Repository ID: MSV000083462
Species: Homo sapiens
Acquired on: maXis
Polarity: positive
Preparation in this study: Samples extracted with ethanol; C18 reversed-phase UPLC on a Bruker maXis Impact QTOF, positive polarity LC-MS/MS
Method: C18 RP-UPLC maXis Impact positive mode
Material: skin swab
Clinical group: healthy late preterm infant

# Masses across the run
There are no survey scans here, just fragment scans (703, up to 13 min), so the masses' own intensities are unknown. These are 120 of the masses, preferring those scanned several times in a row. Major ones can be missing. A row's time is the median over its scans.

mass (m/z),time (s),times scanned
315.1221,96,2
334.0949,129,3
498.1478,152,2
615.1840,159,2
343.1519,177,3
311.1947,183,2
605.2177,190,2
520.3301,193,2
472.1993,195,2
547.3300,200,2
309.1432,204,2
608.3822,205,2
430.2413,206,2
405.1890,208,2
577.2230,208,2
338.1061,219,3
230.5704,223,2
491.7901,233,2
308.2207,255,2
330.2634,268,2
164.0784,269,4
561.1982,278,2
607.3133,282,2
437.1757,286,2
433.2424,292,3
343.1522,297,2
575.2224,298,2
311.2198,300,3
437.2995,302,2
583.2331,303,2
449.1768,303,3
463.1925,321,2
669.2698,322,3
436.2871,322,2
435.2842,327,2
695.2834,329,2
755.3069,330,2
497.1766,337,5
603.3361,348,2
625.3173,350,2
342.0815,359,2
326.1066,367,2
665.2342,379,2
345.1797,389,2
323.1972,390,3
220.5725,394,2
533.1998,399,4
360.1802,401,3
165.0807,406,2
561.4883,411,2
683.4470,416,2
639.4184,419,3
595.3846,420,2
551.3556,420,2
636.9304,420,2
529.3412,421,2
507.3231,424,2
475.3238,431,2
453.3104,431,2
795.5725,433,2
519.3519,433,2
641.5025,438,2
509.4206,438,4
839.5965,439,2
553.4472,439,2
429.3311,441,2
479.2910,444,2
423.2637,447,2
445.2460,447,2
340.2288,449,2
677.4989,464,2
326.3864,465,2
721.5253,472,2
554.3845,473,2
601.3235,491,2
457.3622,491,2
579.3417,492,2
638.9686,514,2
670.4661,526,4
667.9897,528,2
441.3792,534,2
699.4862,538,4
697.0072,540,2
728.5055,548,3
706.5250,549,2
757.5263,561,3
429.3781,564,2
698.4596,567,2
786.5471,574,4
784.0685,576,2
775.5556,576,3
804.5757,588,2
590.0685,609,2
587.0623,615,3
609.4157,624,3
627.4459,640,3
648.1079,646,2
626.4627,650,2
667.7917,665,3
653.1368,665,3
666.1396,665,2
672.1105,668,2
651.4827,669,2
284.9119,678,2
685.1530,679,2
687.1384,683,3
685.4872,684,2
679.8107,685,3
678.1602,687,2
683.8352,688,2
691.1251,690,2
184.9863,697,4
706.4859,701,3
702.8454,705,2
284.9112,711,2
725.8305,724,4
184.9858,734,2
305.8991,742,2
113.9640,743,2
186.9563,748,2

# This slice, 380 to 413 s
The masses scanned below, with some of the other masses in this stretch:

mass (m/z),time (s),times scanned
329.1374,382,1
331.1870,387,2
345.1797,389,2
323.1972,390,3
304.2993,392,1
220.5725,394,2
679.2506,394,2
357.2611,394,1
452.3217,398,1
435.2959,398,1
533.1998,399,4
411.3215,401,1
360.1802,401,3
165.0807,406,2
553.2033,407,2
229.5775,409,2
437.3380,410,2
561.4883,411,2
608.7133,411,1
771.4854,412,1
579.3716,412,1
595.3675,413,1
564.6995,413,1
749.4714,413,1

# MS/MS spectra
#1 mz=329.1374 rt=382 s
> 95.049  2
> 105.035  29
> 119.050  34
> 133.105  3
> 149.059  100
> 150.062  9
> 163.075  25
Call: [M+H]+ of C19H20O5; best candidate, uncertain: 2-(2-benzoyloxyethoxy)ethyl 4-methylbenzoate, Cc1ccc(C(=O)OCCOCCOC(=O)c2ccccc2)cc1. Estimated probability 0.60. Class: Benzene and substituted derivatives.
Fragment ions: 105.035 C7H5O+; 119.050 C8H7O+; 149.059 C9H9O2+; 163.075 C10H11O2+
Ranked candidates for C19H20O5 [M+H]+: 60% 2-(2-benzoyloxyethoxy)ethyl 4-methylbenzoate, Cc1ccc(C(=O)OCCOCCOC(=O)c2ccccc2)cc1; 40% none of these

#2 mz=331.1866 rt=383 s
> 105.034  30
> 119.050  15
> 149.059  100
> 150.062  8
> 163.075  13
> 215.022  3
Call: Ion formula probably C18H28NaO4+. This scan alone may not settle the call. Estimated probability 0.65.
Fragment ions: 105.034 C7H5O+; 119.050 C8H7O+; 149.059 C9H9O2+; 163.075 C10H11O2+
Ranked candidates for C18H28O4 [M+Na]+: 36% 2-(2-heptoxyethoxy)ethyl benzoate, CCCCCCCOCCOCCOC(=O)c1ccccc1; 64% none of these

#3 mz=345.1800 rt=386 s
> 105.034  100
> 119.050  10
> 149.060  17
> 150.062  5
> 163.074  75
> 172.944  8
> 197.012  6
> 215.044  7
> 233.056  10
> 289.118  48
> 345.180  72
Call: Ion C15H31NaO5P+, likely [M+Na]+ of C15H31O5P; structure open. Estimated probability 0.72. Class: Organic phosphonic acids and derivatives. This scan alone may not settle the call.
Fragment ions: 105.034 C7H5O+; 119.050 C8H7O+; 149.060 C9H9O2+; 215.044 C7H13NaO4P+; 233.056 C7H15NaO5P+; 289.118 C11H23NaO5P+; 345.180 precursor
Ranked candidates for C15H31O5P [M+Na]+: 33% butyl 3-dibutoxyphosphorylpropanoate, CCCCOC(=O)CCP(=O)(OCCCC)OCCCC; 5% butyl 2-dibutoxyphosphorylpropanoate, CCCCOC(=O)C(C)P(=O)(OCCCC)OCCCC; 62% none of these

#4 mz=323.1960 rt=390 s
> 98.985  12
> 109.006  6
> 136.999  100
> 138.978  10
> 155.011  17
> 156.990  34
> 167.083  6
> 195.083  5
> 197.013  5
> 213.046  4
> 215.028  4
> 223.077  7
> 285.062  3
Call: Elutes with scan 3, and the two masses fit one molecule, C15H31O5P, as [M+Na]+ there and [M+H]+ here. That would make the ion C15H32O5P+.
Fragment ions: 98.985 H4O4P+; 109.006 C2H6O3P+; 136.999 C3H6O4P+; 138.978 C2H4O5P+; 167.083 C6H16O3P+
Ranked candidates for C15H31O5P [M+H]+: 36% butyl 3-dibutoxyphosphorylpropanoate, CCCCOC(=O)CCP(=O)(OCCCC)OCCCC; 64% none of these

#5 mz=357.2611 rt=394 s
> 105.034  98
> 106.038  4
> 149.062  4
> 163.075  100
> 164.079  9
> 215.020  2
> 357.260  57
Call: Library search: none. Formula: undetermined.

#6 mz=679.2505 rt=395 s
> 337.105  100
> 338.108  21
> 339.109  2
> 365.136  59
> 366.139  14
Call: Ion C38H40NaO10+, likely [2M+Na]+ of C19H20O5; structure open. This ion alone may not settle the call. Estimated probability 0.74.

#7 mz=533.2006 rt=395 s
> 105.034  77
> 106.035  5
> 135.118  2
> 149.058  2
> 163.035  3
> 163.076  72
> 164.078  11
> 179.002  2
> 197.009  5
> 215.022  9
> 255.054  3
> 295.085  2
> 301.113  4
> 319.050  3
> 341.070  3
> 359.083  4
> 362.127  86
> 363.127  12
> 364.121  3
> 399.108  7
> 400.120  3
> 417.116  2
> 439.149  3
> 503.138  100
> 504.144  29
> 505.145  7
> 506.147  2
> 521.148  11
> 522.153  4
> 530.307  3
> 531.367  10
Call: Ion formula probably C26H26FN8O4+. The call may need more than this one scan. Estimated probability 0.71.
Ranked candidates for C26H25FN8O4 [M+H]+: 50% C#CCN(Cc1cc2c(=O)[nH]c(C)nc2cc1C)c1ccc(C(=O)NC(CCc2nn[nH]n2)C(=O)O)c(F)c1; 50% none of these

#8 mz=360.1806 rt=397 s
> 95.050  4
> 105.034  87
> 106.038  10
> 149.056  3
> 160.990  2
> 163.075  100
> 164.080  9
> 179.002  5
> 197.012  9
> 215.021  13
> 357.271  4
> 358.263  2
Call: [M+NH4]+ of C20H22O5; best candidate, uncertain: Di(propylene glycol) dibenzoate, CC(COCC(C)OC(=O)c1ccccc1)OC(=O)c1ccccc1. Estimated probability 0.62. Class: Benzene and substituted derivatives.
Fragment ions: 95.050 C6H7O+; 105.034 C7H5O+; 163.075 C10H11O2+
Ranked candidates for C20H22O5 [M+NH4]+: 62% Di(propylene glycol) dibenzoate, CC(COCC(C)OC(=O)c1ccccc1)OC(=O)c1ccccc1; 14% 2-(2-benzoyloxypropoxy)propyl benzoate, CC(COC(=O)c1ccccc1)OCC(C)OC(=O)c1ccccc1; 6% 2-(1-benzoyloxypropan-2-yloxy)propyl benzoate, CC(COC(=O)c1ccccc1)OC(C)COC(=O)c1ccccc1; 4% 3-(3-benzoyloxypropoxy)propyl benzoate, O=C(OCCCOCCCOC(=O)c1ccccc1)c1ccccc1; 14% none of these

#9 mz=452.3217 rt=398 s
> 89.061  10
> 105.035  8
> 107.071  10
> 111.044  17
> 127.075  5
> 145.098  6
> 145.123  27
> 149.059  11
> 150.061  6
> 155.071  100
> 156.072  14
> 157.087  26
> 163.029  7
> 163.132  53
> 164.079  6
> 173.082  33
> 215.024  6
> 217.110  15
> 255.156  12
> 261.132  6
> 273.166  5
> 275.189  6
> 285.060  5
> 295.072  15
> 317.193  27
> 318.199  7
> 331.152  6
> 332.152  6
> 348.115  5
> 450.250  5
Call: [M+NH4]+ of C22H42O8; best candidate, uncertain: Bis[2-(2-butoxyethoxy)ethyl] hexandioate, CCCCOCCOCCOC(=O)CCCCC(=O)OCCOCCOCCCC. Estimated probability 0.66.
Fragment ions: 89.061 C4H9O2+; 105.035 C7H5O+; 107.071 C4H11O3+; 111.044 C6H7O2+; 127.075 C7H11O2+; 145.123 C8H17O2+; 149.059 C9H9O2+; 155.071 C8H11O3+; 157.087 C8H13O3+; 163.132 C8H19O3+; 173.082 C8H13O4+
Ranked candidates for C22H42O8 [M+NH4]+: 66% Bis[2-(2-butoxyethoxy)ethyl] hexandioate, CCCCOCCOCCOC(=O)CCCCC(=O)OCCOCCOCCCC; 5% bis[2-[2-(2-methylpropoxy)ethoxy]ethyl] hexanedioate, CC(C)COCCOCCOC(=O)CCCCC(=O)OCCOCCOCC(C)C; 29% none of these

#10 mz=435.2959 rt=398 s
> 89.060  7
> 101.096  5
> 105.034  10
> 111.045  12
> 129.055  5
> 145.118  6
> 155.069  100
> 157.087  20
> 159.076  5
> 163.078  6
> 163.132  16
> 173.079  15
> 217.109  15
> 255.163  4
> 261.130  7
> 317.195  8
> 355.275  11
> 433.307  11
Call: Comes out with scan 9, and together they fit one molecule, C22H42O8, as [M+NH4]+ there and [M+H]+ here. [M+H]+ of C22H42O8; a weak lead is Bis[2-(2-butoxyethoxy)ethyl] hexandioate, CCCCOCCOCCOC(=O)CCCCC(=O)OCCOCCOCCCC or something close to it. This ion alone may not settle the call. Estimated probability 0.53.
Fragment ions: 89.060 C4H9O2+; 101.096 C6H13O+; 105.034 C7H5O+; 111.045 C6H7O2+; 129.055 C6H9O3+; 155.069 C8H11O3+; 157.087 C8H13O3+; 163.132 C8H19O3+; 173.079 C8H13O4+; 217.109 C10H17O5+; 317.195 C16H29O6+

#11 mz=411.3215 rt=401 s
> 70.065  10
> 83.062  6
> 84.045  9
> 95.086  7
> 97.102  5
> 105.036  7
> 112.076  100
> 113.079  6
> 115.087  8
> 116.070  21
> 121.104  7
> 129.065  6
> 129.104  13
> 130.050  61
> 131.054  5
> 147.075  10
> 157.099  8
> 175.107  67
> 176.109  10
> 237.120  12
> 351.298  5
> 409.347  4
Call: A weak lead: FA 18:1 amide of glutamine, C23H42N2O4, [M+H]+. Estimated probability 0.53.
Fragment ions: 70.065 C4H8N+; 83.062 C4H7N2+; 84.045 C4H6NO+; 95.086 C7H11+; 97.102 C7H13+; 112.076 C6H10NO+; 115.087 C5H11N2O+; 116.070 C5H10NO2+; 129.065 C5H9N2O2+; 130.050 C5H8NO3+; 147.075 C5H11N2O3+; 157.099 C7H13N2O2+; 175.107 C7H15N2O3+; 351.298 C21H39N2O2+

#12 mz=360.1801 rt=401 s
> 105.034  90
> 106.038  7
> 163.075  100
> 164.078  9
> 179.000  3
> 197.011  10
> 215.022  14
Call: [M+NH4]+ of C20H22O5; best candidate, uncertain: Di(propylene glycol) dibenzoate, CC(COCC(C)OC(=O)c1ccccc1)OC(=O)c1ccccc1. Estimated probability 0.62. Class: Benzene and substituted derivatives.
Fragment ions: 105.034 C7H5O+; 163.075 C10H11O2+
Ranked candidates for C20H22O5 [M+NH4]+: 62% Di(propylene glycol) dibenzoate, CC(COCC(C)OC(=O)c1ccccc1)OC(=O)c1ccccc1; 14% 2-(2-benzoyloxypropoxy)propyl benzoate, CC(COC(=O)c1ccccc1)OCC(C)OC(=O)c1ccccc1; 6% 2-(1-benzoyloxypropan-2-yloxy)propyl benzoate, CC(COC(=O)c1ccccc1)OC(C)COC(=O)c1ccccc1; 4% 3-(3-benzoyloxypropoxy)propyl benzoate, O=C(OCCCOCCCOC(=O)c1ccccc1)c1ccccc1; 14% none of these

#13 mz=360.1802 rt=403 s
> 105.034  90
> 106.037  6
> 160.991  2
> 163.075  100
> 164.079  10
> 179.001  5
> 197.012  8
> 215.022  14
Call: [M+NH4]+ of C20H22O5; best candidate, uncertain: Di(propylene glycol) dibenzoate, CC(COCC(C)OC(=O)c1ccccc1)OC(=O)c1ccccc1. Estimated probability 0.62. Class: Benzene and substituted derivatives.
Fragment ions: 105.034 C7H5O+; 163.075 C10H11O2+
Ranked candidates for C20H22O5 [M+NH4]+: 62% Di(propylene glycol) dibenzoate, CC(COCC(C)OC(=O)c1ccccc1)OC(=O)c1ccccc1; 14% 2-(2-benzoyloxypropoxy)propyl benzoate, CC(COC(=O)c1ccccc1)OCC(C)OC(=O)c1ccccc1; 6% 2-(1-benzoyloxypropan-2-yloxy)propyl benzoate, CC(COC(=O)c1ccccc1)OC(C)COC(=O)c1ccccc1; 4% 3-(3-benzoyloxypropoxy)propyl benzoate, O=C(OCCCOCCCOC(=O)c1ccccc1)c1ccccc1; 14% none of these

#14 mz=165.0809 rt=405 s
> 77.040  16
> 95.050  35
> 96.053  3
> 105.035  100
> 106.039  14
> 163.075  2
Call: Ion formula probably C10H11O2+. The selected precursor is its M+2 isotope peak.

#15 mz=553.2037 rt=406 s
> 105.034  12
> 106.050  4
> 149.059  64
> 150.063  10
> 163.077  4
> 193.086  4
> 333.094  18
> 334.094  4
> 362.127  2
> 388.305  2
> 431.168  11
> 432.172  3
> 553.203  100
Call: Ion C28H34NaO10+, likely [M+Na]+ of C28H34O10; structure open. This scan alone may not settle the call. Estimated probability 0.70.
Fragment ions: 105.034 C7H5O+; 163.077 C10H11O2+; 193.086 C11H13O3+; 553.203 precursor
Ranked candidates for C28H34O10 [M+Na]+: 26% bis[2-(2-benzoyloxyethoxy)ethyl] hexanedioate, O=C(CCCCC(=O)OCCOCCOC(=O)c1ccccc1)OCCOCCOC(=O)c1ccccc1; 74% none of these

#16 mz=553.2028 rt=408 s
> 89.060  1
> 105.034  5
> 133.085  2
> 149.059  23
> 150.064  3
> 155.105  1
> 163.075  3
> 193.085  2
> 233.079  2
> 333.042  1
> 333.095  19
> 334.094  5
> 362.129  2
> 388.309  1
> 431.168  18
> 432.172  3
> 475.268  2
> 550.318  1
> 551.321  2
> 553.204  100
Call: Ion formula probably C28H34NaO10+. This scan alone may not settle the call. Estimated probability 0.72.
Fragment ions: 89.060 C4H9O2+; 105.034 C7H5O+; 133.085 C6H13O3+; 149.059 C9H9O2+; 163.075 C10H11O2+; 553.204 precursor

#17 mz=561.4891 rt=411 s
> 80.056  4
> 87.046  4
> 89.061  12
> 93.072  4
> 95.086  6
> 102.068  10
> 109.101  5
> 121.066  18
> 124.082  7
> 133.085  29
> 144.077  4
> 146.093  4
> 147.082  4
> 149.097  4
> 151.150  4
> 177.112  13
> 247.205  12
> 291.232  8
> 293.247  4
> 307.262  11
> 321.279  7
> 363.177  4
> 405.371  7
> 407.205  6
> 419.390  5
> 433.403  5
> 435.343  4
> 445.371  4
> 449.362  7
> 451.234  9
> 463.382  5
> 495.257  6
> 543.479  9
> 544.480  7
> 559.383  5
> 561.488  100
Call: Composition C36H65O4+; not identified further. This scan alone may not settle the call. Estimated probability 0.97.
Fragment ions: 95.086 C7H11+; 109.101 C8H13+; 121.066 C8H9O+; 147.082 C10H11O+; 149.097 C10H13O+; 151.150 C11H19+; 247.205 C17H27O+; 291.232 C19H31O2+; 293.247 C19H33O2+; 307.262 C20H35O2+; 321.279 C21H37O2+; 405.371 C27H49O2+; 419.390 C28H51O2+; 433.403 C29H53O2+; 435.343 C27H47O4+; 445.371 C29H49O3+; 449.362 C28H49O4+; 463.382 C29H51O4+; 543.479 C36H63O3+; 561.488 precursor

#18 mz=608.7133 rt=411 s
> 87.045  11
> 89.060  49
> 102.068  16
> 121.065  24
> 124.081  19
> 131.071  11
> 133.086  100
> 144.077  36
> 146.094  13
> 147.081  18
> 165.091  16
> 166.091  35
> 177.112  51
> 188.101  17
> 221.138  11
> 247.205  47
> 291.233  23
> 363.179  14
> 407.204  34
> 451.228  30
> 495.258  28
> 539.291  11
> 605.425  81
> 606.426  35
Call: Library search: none. Formula: undetermined. Low-mass fragments fit 89.060 C4H9O2+, 87.045 C4H7O2+. Often a marker: 89.060 (polyethylene glycol unit); isomers are possible.

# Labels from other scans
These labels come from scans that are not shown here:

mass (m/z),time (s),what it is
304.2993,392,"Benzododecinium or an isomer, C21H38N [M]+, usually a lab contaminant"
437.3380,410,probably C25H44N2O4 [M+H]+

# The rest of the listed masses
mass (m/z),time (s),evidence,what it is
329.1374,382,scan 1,"tentatively 2-(2-benzoyloxyethoxy)ethyl 4-methylbenzoate, C19H20O5 [M+H]+, usually a lab contaminant"
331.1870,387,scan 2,tentatively C18H28NaO4+
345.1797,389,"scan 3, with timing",probably [M+Na]+ of the molecule that gives 323.1972 (C15H31O5P)
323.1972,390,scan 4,probably C15H31O5P [M+H]+
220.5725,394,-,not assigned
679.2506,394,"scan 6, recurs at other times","probably C19H20O5 [2M+Na]+ (perhaps background, or a peak's tail)"
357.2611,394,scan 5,not assigned
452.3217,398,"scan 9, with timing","probably [M+NH4]+ of the molecule that gives 435.2959 (tentatively Bis[2-(2-butoxyethoxy)ethyl] hexandioate or an isomer), usually a lab contaminant"
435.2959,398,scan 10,"tentatively Bis[2-(2-butoxyethoxy)ethyl] hexandioate or an isomer, C22H42O8 [M+H]+, usually a lab contaminant"
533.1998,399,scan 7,tentatively C26H26FN8O4+
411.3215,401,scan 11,"tentatively FA 18:1 amide of glutamine, C23H42N2O4 [M+H]+"
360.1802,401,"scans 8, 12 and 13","tentatively Di(propylene glycol) dibenzoate, C20H22O5 [M+NH4]+, usually a lab contaminant"
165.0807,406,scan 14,perhaps an isotope peak of C10H11O2+
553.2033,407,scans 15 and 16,probably C28H34O10 [M+Na]+
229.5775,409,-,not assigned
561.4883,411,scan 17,probably C36H65O4+
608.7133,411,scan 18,not assigned
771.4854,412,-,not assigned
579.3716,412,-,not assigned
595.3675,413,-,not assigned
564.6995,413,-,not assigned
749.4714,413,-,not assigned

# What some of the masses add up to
- At 390 s, 2 masses probably come from one molecule, C15H31O5P: 323.1972 [M+H]+ and 345.1797 [M+Na]+.
- At 398 s, 2 masses probably come from one molecule, tentatively Bis[2-(2-butoxyethoxy)ethyl] hexandioate or an isomer (C22H42O8), usually a lab contaminant: 435.2959 [M+H]+ and 452.3217 [M+NH4]+.